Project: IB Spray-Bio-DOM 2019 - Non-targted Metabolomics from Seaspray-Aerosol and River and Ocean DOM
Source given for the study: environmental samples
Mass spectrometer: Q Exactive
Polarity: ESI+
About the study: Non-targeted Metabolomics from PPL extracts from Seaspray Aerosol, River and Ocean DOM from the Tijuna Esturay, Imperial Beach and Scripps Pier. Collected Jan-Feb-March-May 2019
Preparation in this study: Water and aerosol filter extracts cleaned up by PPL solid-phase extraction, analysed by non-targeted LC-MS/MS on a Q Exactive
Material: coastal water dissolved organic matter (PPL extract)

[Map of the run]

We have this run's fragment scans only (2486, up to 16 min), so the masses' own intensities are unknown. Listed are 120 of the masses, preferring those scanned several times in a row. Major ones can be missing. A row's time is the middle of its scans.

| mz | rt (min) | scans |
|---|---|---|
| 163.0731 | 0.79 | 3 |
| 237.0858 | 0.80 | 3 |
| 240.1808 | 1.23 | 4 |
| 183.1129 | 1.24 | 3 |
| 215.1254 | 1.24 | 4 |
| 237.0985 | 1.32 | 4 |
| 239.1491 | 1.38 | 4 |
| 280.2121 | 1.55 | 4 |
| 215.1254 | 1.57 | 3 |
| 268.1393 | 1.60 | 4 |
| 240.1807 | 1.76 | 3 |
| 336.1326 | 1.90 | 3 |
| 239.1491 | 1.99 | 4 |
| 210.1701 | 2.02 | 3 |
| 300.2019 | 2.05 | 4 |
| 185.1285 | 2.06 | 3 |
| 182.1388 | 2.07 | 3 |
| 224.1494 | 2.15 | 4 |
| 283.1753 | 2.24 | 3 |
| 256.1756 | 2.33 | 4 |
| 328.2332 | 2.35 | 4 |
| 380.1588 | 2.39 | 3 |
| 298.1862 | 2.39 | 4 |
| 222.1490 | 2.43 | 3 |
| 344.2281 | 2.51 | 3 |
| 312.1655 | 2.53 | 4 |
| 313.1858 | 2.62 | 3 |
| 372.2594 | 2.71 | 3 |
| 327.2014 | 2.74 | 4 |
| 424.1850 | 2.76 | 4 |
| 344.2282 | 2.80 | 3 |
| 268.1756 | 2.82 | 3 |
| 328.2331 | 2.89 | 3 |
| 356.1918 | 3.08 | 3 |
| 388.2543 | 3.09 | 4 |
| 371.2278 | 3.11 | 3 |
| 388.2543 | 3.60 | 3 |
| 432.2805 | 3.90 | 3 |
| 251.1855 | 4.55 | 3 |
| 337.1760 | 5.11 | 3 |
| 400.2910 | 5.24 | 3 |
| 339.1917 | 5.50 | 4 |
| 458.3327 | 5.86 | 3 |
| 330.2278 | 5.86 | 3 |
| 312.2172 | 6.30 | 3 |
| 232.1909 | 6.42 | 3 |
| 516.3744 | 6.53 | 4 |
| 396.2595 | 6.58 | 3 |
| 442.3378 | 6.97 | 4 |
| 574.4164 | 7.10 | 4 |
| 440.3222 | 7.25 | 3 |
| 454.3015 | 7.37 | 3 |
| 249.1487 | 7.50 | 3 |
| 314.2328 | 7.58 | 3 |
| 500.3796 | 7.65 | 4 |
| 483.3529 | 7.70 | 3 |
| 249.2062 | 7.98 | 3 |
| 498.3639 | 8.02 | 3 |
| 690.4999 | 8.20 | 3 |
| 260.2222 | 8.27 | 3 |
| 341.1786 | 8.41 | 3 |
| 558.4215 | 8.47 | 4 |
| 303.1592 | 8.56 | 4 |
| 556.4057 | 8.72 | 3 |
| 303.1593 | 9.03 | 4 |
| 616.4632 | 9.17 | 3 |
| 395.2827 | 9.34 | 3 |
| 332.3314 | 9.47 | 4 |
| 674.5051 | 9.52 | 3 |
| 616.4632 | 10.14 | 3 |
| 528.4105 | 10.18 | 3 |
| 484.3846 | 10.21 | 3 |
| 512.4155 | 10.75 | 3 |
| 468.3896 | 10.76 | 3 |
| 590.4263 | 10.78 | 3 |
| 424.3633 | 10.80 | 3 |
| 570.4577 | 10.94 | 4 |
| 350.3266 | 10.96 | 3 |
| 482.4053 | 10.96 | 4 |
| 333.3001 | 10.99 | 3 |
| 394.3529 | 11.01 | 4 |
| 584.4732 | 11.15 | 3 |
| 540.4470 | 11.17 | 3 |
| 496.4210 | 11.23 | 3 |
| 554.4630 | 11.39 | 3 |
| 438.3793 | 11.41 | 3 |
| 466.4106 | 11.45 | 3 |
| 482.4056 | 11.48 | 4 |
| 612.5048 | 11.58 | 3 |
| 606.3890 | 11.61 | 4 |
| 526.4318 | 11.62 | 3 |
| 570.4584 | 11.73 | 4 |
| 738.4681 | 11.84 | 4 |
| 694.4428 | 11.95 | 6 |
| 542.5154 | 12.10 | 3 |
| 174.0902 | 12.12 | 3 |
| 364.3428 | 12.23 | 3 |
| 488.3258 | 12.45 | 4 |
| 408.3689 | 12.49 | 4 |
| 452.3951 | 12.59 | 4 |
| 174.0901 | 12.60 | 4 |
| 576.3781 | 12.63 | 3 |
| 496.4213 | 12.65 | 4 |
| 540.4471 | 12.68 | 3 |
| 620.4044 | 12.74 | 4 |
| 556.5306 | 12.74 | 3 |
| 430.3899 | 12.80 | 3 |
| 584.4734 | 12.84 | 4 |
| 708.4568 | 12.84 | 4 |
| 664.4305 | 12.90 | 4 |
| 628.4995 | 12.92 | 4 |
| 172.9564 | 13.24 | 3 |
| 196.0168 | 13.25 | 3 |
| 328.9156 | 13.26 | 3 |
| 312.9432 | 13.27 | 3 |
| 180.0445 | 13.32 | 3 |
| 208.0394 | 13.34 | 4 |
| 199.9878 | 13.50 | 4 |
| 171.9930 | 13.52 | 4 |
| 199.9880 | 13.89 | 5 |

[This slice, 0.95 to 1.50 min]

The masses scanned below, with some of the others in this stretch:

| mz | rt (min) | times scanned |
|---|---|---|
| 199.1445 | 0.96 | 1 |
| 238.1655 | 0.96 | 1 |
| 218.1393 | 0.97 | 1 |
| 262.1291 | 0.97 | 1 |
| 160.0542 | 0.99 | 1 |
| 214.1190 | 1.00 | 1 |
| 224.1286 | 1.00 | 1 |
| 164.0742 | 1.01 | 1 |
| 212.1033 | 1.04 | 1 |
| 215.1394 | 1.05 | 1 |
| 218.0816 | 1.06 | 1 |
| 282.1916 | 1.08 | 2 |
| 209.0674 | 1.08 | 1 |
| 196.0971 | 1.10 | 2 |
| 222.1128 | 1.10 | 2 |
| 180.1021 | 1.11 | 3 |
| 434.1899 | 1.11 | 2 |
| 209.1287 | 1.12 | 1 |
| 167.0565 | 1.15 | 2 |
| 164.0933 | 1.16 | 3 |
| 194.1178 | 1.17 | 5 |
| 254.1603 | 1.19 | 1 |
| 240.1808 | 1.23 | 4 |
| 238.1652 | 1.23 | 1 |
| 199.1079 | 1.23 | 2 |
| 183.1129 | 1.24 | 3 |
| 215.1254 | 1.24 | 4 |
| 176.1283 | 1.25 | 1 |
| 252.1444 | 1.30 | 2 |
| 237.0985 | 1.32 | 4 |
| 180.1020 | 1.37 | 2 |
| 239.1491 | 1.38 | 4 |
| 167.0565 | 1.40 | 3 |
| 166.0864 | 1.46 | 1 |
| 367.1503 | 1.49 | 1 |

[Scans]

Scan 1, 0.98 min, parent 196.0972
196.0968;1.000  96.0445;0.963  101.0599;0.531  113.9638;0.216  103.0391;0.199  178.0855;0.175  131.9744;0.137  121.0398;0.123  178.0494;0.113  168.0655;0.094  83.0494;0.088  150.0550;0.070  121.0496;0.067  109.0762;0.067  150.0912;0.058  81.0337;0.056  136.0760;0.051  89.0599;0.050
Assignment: Losses from the precursor: H2O to 178.0855. Fragment formulas: 101.0599 C5H9O2+, 96.0445 C5H6NO+. Best ion formula, uncertain: C10H14NO3+. (p = 0.61)

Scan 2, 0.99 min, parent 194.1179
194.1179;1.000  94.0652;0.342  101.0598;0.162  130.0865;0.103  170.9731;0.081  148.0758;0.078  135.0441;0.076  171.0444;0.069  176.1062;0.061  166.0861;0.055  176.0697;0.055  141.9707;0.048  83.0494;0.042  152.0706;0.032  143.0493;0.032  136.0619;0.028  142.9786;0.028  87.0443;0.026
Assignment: The ion is C11H16NO2+. (p = 1.00)

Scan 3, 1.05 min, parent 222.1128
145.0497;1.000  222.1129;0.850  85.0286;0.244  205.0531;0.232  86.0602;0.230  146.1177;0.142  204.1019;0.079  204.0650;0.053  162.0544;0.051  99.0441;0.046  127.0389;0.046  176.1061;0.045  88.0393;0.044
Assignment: Peaks explained: 204.1019 C12H14NO2+, 162.0544 C9H8NO2+, 127.0389 C6H7O3+, 99.0441 C5H7O2+, 86.0602 C4H8NO+, 85.0286 C4H5O2+. Best ion formula, uncertain: C12H16NO3+.

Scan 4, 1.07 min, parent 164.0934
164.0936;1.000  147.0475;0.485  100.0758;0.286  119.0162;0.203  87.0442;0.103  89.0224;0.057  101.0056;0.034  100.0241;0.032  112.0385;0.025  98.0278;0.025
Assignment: C7H10N5+; most likely C7H9N5 as [M+H]+. No structure assigned.

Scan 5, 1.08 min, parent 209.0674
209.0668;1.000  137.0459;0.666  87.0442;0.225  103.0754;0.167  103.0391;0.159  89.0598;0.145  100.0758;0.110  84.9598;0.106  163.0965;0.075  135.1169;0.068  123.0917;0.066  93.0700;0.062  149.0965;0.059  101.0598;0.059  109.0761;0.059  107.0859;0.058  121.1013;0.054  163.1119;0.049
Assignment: Fragments with one fitting formula: 137.0459 C5H5N4O+, 103.0754 C5H11O2+, 103.0391 C4H7O3+, 89.0598 C4H9O2+, 87.0442 C4H7O2+. Often a marker: 89.0598 (polyethylene glycol unit); isomers are possible. Ranked ion formulas (unconfirmed): C8H9N4O3+ 0.11. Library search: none.

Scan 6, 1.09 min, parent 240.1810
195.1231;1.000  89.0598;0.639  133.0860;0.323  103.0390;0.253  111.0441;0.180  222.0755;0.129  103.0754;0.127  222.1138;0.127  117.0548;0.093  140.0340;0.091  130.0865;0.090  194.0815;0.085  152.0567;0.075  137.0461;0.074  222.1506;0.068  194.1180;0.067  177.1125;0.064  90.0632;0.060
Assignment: Losses from the precursor: C2H7N to 195.1231. Peaks explained: 195.1231 C8H19O5+, 111.0441 C6H7O2+, 103.0390 C4H7O3+, 89.0598 C4H9O2+. C10H26NO5+; most likely C10H22O5 as [M+NH4]+. No structure assigned. (p = 0.89). Class: Organooxygen compounds.
Candidates for C10H22O5 [M+NH4]+, with the chance of each:
  3,6,9,12-Tetraoxatetradecan-1-ol, CCOCCOCCOCCOCCO, p=43%
  something else, p=57%

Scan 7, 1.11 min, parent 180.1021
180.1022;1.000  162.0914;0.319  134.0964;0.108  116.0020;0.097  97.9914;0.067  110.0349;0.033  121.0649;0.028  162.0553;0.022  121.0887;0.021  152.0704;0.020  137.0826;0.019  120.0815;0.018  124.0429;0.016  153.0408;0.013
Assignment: Fragment formulas: 162.0914 C10H12NO+, 134.0964 C9H12N+, 121.0649 C8H9O+. C10H14NO2+; most likely C10H13NO2 as [M+H]+. No structure assigned. (p = 0.92).
Candidates for C10H13NO2 [M+H]+, with the chance of each:
  fusaric acid, CCCCc1ccc(C(=O)O)nc1, p=20%
  3-(5-ethyl-2-pyridinyl)propanoic acid, CCc1ccc(CCC(=O)O)nc1, p=4%
  something else, p=76%

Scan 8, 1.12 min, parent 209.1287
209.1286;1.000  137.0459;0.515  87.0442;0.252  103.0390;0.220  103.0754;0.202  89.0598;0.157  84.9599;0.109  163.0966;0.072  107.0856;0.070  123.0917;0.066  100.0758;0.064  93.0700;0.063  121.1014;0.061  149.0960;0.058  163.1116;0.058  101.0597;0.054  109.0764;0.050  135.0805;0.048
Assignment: Best ion formula, uncertain: C11H17N2O2+. A better scan would help confirm this. (p = 0.82)

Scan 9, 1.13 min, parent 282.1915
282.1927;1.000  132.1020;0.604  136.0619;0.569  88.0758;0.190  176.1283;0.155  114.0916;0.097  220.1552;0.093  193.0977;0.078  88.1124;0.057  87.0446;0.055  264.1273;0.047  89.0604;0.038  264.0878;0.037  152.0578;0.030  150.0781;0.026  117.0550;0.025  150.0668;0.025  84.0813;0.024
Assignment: C12H28NO6+; most likely C12H27NO6 as [M+H]+. No structure assigned. (p = 0.71)

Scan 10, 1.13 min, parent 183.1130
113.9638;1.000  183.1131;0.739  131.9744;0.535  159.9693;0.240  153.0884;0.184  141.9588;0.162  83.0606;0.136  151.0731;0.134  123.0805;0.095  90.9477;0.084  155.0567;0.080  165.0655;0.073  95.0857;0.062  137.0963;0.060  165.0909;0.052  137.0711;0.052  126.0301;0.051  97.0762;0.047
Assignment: Best ion formula, uncertain: C9H15N2O2+. Another ion of the same compound would help confirm this. Some main peaks are unassigned, so the spectrum may be mixed.

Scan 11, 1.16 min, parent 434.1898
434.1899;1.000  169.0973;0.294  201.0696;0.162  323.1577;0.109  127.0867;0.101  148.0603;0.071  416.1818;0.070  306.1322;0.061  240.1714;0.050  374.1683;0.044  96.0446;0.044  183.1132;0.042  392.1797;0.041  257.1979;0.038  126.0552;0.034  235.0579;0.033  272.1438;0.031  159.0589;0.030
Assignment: Losses from the precursor: C2H2O to 392.1797, C2H4O2 to 374.1683. Fragment formulas: 374.1683 C15H28N5O2S2+, 323.1577 C12H27N4O2S2+, 240.1714 C12H22N3O2+, 169.0973 C8H13N2O2+, 148.0603 C5H10NO4+, 127.0867 C6H11N2O+. C17H32N5O4S2+; most likely C17H31N5O4S2 as [M+H]+. No structure assigned. (p = 0.84) Class: Carboxylic acids and derivatives.

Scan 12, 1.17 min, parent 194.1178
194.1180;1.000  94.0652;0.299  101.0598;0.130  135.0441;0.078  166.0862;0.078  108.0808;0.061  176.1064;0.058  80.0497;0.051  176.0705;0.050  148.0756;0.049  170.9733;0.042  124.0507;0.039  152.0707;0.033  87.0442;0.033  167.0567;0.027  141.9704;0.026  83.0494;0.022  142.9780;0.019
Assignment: Fragments: 135.0441 C8H7O2+, 101.0598 C5H9O2+, 94.0652 C6H8N+. The ion is C11H16NO2+. (p = 0.94)

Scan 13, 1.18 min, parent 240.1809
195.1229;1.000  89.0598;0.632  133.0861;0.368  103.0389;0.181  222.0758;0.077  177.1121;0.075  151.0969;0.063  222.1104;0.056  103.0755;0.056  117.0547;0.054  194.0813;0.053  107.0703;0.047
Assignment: Fragments: 195.1229 C8H19O5+, 177.1121 C8H17O4+, 151.0969 C6H15O4+, 103.0755 C5H11O2+, 103.0389 C4H7O3+, 89.0598 C4H9O2+. C10H26NO5+; most likely C10H22O5 as [M+NH4]+. No structure assigned. (p = 0.91). Class: Organooxygen compounds.
Candidates for C10H22O5 [M+NH4]+, with the chance of each:
  3,6,9,12-Tetraoxatetradecan-1-ol, CCOCCOCCOCCOCCO, p=43%
  something else, p=57%

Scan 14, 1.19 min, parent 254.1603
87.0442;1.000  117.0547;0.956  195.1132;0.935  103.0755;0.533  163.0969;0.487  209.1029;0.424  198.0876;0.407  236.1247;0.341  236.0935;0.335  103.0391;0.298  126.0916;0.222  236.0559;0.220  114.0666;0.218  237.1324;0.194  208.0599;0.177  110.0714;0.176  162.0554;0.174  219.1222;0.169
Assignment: Losses from the precursor: H2O + NH3 to 219.1222, C2H7N to 209.1029, C3H9NO2 to 163.0969. Best ion formula, uncertain: C10H24NO6+. A better scan would help confirm this. (p = 0.77)

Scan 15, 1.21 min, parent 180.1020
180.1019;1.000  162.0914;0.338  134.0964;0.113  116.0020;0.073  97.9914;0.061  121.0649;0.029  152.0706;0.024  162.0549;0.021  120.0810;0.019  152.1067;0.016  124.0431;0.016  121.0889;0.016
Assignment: C10H14NO2+; most likely C10H13NO2 as [M+H]+. No structure assigned. (p = 0.93).
Candidates for C10H13NO2 [M+H]+, with the chance of each:
  fusaric acid, CCCCc1ccc(C(=O)O)nc1, p=20%
  3-(5-ethyl-2-pyridinyl)propanoic acid, CCc1ccc(CCC(=O)O)nc1, p=4%
  something else, p=76%

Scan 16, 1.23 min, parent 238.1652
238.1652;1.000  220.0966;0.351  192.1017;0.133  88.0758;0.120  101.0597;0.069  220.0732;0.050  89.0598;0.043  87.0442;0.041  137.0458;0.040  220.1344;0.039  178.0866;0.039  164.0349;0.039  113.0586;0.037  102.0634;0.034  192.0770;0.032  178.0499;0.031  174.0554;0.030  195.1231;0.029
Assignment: Assigned ions: 101.0597 C5H9O2+, 88.0758 C4H10NO+. Best ion formula, uncertain: C10H24NO5+.

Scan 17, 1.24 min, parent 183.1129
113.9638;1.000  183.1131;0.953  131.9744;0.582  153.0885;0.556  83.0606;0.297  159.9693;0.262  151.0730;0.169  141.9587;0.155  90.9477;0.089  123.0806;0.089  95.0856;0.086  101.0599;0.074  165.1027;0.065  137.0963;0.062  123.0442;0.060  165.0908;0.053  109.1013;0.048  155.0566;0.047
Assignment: Best ion formula, uncertain: C9H15N2O2+. Another ion of the same compound would help confirm this. Some main peaks are unassigned, so the spectrum may be mixed.

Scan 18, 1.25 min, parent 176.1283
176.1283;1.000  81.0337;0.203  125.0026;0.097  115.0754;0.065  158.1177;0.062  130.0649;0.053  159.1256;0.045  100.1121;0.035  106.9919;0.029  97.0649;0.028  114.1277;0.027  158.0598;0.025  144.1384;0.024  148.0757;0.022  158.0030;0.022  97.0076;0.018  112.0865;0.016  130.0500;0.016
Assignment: Losses from the precursor: H2O to 158.1177. Assigned ions: 158.1177 C8H16NO2+, 115.0754 C6H11O2+, 114.1277 C7H16N+, 100.1121 C6H14N+, 97.0649 C6H9O+, 81.0337 C5H5O+. C8H18NO3+; most likely C8H17NO3 as [M+H]+. No structure assigned. (p = 0.81)

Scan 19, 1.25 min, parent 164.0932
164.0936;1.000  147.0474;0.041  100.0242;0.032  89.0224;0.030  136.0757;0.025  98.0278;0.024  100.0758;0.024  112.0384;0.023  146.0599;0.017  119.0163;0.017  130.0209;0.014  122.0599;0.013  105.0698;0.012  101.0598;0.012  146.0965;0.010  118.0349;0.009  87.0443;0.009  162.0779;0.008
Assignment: C7H10N5+; most likely C7H9N5 as [M+H]+. No structure assigned.

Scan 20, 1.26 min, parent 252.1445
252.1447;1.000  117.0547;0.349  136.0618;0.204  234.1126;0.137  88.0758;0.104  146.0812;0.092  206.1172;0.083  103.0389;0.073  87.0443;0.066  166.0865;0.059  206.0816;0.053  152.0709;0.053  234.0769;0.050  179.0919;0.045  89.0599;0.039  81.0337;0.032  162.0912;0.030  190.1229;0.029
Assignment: Best ion formula, uncertain: C10H22NO6+. Another ion of the same compound would help confirm this. (p = 0.82)

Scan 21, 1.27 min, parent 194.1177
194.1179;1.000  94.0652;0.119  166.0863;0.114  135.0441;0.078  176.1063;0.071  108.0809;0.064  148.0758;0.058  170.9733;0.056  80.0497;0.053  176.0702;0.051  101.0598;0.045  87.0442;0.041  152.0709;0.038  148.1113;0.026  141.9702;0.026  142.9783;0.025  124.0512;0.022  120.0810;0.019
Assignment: Peaks explained: 176.1063 C11H14NO+, 166.0863 C9H12NO2+, 135.0441 C8H7O2+, 94.0652 C6H8N+. The ion is C11H16NO2+. (p = 0.98)

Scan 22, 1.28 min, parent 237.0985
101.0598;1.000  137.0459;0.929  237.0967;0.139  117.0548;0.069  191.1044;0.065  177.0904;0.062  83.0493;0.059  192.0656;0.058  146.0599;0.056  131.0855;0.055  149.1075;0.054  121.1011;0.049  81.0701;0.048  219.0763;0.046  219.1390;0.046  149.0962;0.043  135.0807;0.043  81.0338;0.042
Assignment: Fragment formulas: 137.0459 C5H5N4O+, 117.0548 C5H9O3+, 101.0598 C5H9O2+, 83.0493 C5H7O+. [M+H]+ of C10H12N4O3; best candidate, uncertain: Didanosine, O=c1nc[nH]c2c1ncn2C1CCC(CO)O1. (p = 0.69). Class: Purine nucleosides.
Candidates for C10H12N4O3 [M+H]+, with the chance of each:
  Didanosine, O=c1nc[nH]c2c1ncn2C1CCC(CO)O1, p=69%
  CC1OC(n2ncc3c(=O)[nH]cnc32)CC1O, p=5%
  O=c1[nH]ncc2c1ncn2C1CCC(CO)O1, p=3%
  something else, p=23%

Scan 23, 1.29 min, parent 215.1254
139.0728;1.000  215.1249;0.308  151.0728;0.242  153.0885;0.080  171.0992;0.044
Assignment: Tentatively 2-N,4-N-bis(methoxymethyl)-1,3,5-triazine-2,4,6-triamine, COCNc1nc(N)nc(NCOC)n1 or a related isomer (C7H14N6O2, [M+H]+). (p = 0.51)

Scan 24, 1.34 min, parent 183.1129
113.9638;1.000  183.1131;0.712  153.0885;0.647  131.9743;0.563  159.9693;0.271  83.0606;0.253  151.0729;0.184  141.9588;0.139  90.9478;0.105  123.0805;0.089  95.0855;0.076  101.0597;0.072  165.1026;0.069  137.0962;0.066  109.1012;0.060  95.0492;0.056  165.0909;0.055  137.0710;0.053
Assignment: Best ion formula, uncertain: C9H15N2O2+. Another ion of the same compound would help confirm this. Some main peaks are unassigned, so the spectrum may be mixed.

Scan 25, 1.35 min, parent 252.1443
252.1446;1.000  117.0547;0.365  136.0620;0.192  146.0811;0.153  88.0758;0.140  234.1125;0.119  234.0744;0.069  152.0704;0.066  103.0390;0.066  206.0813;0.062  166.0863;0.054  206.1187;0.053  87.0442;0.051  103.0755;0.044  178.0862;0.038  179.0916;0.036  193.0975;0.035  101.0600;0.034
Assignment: Best ion formula, uncertain: C10H22NO6+. Another ion of the same compound would help confirm this. (p = 0.89)

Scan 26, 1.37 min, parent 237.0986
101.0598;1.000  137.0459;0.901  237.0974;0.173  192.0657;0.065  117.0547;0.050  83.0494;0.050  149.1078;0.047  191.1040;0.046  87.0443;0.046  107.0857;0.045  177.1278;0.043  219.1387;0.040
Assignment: Fragment formulas: 137.0459 C5H5N4O+, 117.0547 C5H9O3+, 101.0598 C5H9O2+. [M+H]+ of C10H12N4O3; best candidate, uncertain: Didanosine, O=c1nc[nH]c2c1ncn2C1CCC(CO)O1. (p = 0.70). Class: Purine nucleosides.
Candidates for C10H12N4O3 [M+H]+, with the chance of each:
  Didanosine, O=c1nc[nH]c2c1ncn2C1CCC(CO)O1, p=70%
  CC1OC(n2ncc3c(=O)[nH]cnc32)CC1O, p=5%
  O=c1[nH]ncc2c1ncn2C1CCC(CO)O1, p=3%
  something else, p=22%

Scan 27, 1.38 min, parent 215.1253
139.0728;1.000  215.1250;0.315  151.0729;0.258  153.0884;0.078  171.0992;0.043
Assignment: Tentatively 2-N,4-N-bis(methoxymethyl)-1,3,5-triazine-2,4,6-triamine, COCNc1nc(N)nc(NCOC)n1 or a related isomer (C7H14N6O2, [M+H]+). (p = 0.51)

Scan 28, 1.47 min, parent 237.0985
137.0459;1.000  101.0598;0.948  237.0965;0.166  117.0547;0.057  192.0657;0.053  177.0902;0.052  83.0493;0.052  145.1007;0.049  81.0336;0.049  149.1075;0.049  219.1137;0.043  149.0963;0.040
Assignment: Assigned product ions: 137.0459 C5H5N4O+, 101.0598 C5H9O2+. [M+H]+ of C10H12N4O3; best candidate, uncertain: Didanosine, O=c1nc[nH]c2c1ncn2C1CCC(CO)O1. (p = 0.69). Class: Purine nucleosides.
Candidates for C10H12N4O3 [M+H]+, with the chance of each:
  Didanosine, O=c1nc[nH]c2c1ncn2C1CCC(CO)O1, p=69%
  CC1OC(n2ncc3c(=O)[nH]cnc32)CC1O, p=5%
  O=c1[nH]ncc2c1ncn2C1CCC(CO)O1, p=3%
  something else, p=23%

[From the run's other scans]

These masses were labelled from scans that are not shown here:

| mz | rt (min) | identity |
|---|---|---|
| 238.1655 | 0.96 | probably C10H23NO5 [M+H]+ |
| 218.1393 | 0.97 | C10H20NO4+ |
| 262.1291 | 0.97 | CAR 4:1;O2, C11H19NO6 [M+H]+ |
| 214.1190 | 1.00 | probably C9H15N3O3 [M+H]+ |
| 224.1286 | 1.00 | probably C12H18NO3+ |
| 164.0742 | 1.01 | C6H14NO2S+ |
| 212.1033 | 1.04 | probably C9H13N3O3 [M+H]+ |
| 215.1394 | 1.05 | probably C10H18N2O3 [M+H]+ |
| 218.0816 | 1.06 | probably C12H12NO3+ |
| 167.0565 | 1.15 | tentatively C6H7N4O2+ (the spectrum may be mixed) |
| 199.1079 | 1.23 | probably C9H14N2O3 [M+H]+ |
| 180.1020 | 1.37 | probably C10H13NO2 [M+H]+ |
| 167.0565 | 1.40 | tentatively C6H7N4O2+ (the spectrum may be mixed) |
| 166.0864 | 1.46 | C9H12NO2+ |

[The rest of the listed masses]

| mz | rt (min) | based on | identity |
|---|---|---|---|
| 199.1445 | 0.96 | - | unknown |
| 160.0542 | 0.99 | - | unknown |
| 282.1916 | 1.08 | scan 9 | probably C12H27NO6 [M+H]+ |
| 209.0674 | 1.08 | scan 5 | unknown |
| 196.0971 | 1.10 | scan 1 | tentatively C10H14NO3+ |
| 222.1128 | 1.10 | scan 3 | tentatively C12H16NO3+ |
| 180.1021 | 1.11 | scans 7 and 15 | probably C10H13NO2 [M+H]+ |
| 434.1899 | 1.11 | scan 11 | probably C17H31N5O4S2 [M+H]+ |
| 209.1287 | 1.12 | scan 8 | tentatively C11H17N2O2+ |
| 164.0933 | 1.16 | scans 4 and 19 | probably C7H9N5 [M+H]+ |
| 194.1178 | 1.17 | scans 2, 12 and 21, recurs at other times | C11H16NO2+ (perhaps background, or a peak's tail) |
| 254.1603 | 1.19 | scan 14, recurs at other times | tentatively C10H24NO6+ (perhaps background, or a peak's tail) |
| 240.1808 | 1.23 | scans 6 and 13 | probably C10H22O5 [M+NH4]+ |
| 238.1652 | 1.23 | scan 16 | tentatively C10H24NO5+ |
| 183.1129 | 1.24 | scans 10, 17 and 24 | tentatively C9H15N2O2+ (the spectrum may be mixed) |
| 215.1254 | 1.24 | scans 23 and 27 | tentatively 2-N,4-N-bis(methoxymethyl)-1,3,5-triazine-2,4,6-triamine or an isomer, C7H14N6O2 [M+H]+, usually a lab contaminant |
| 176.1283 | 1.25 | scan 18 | probably C8H17NO3 [M+H]+ |
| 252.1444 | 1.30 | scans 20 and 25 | tentatively C10H22NO6+ |
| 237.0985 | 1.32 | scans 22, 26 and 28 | tentatively Didanosine, C10H12N4O3 [M+H]+ |
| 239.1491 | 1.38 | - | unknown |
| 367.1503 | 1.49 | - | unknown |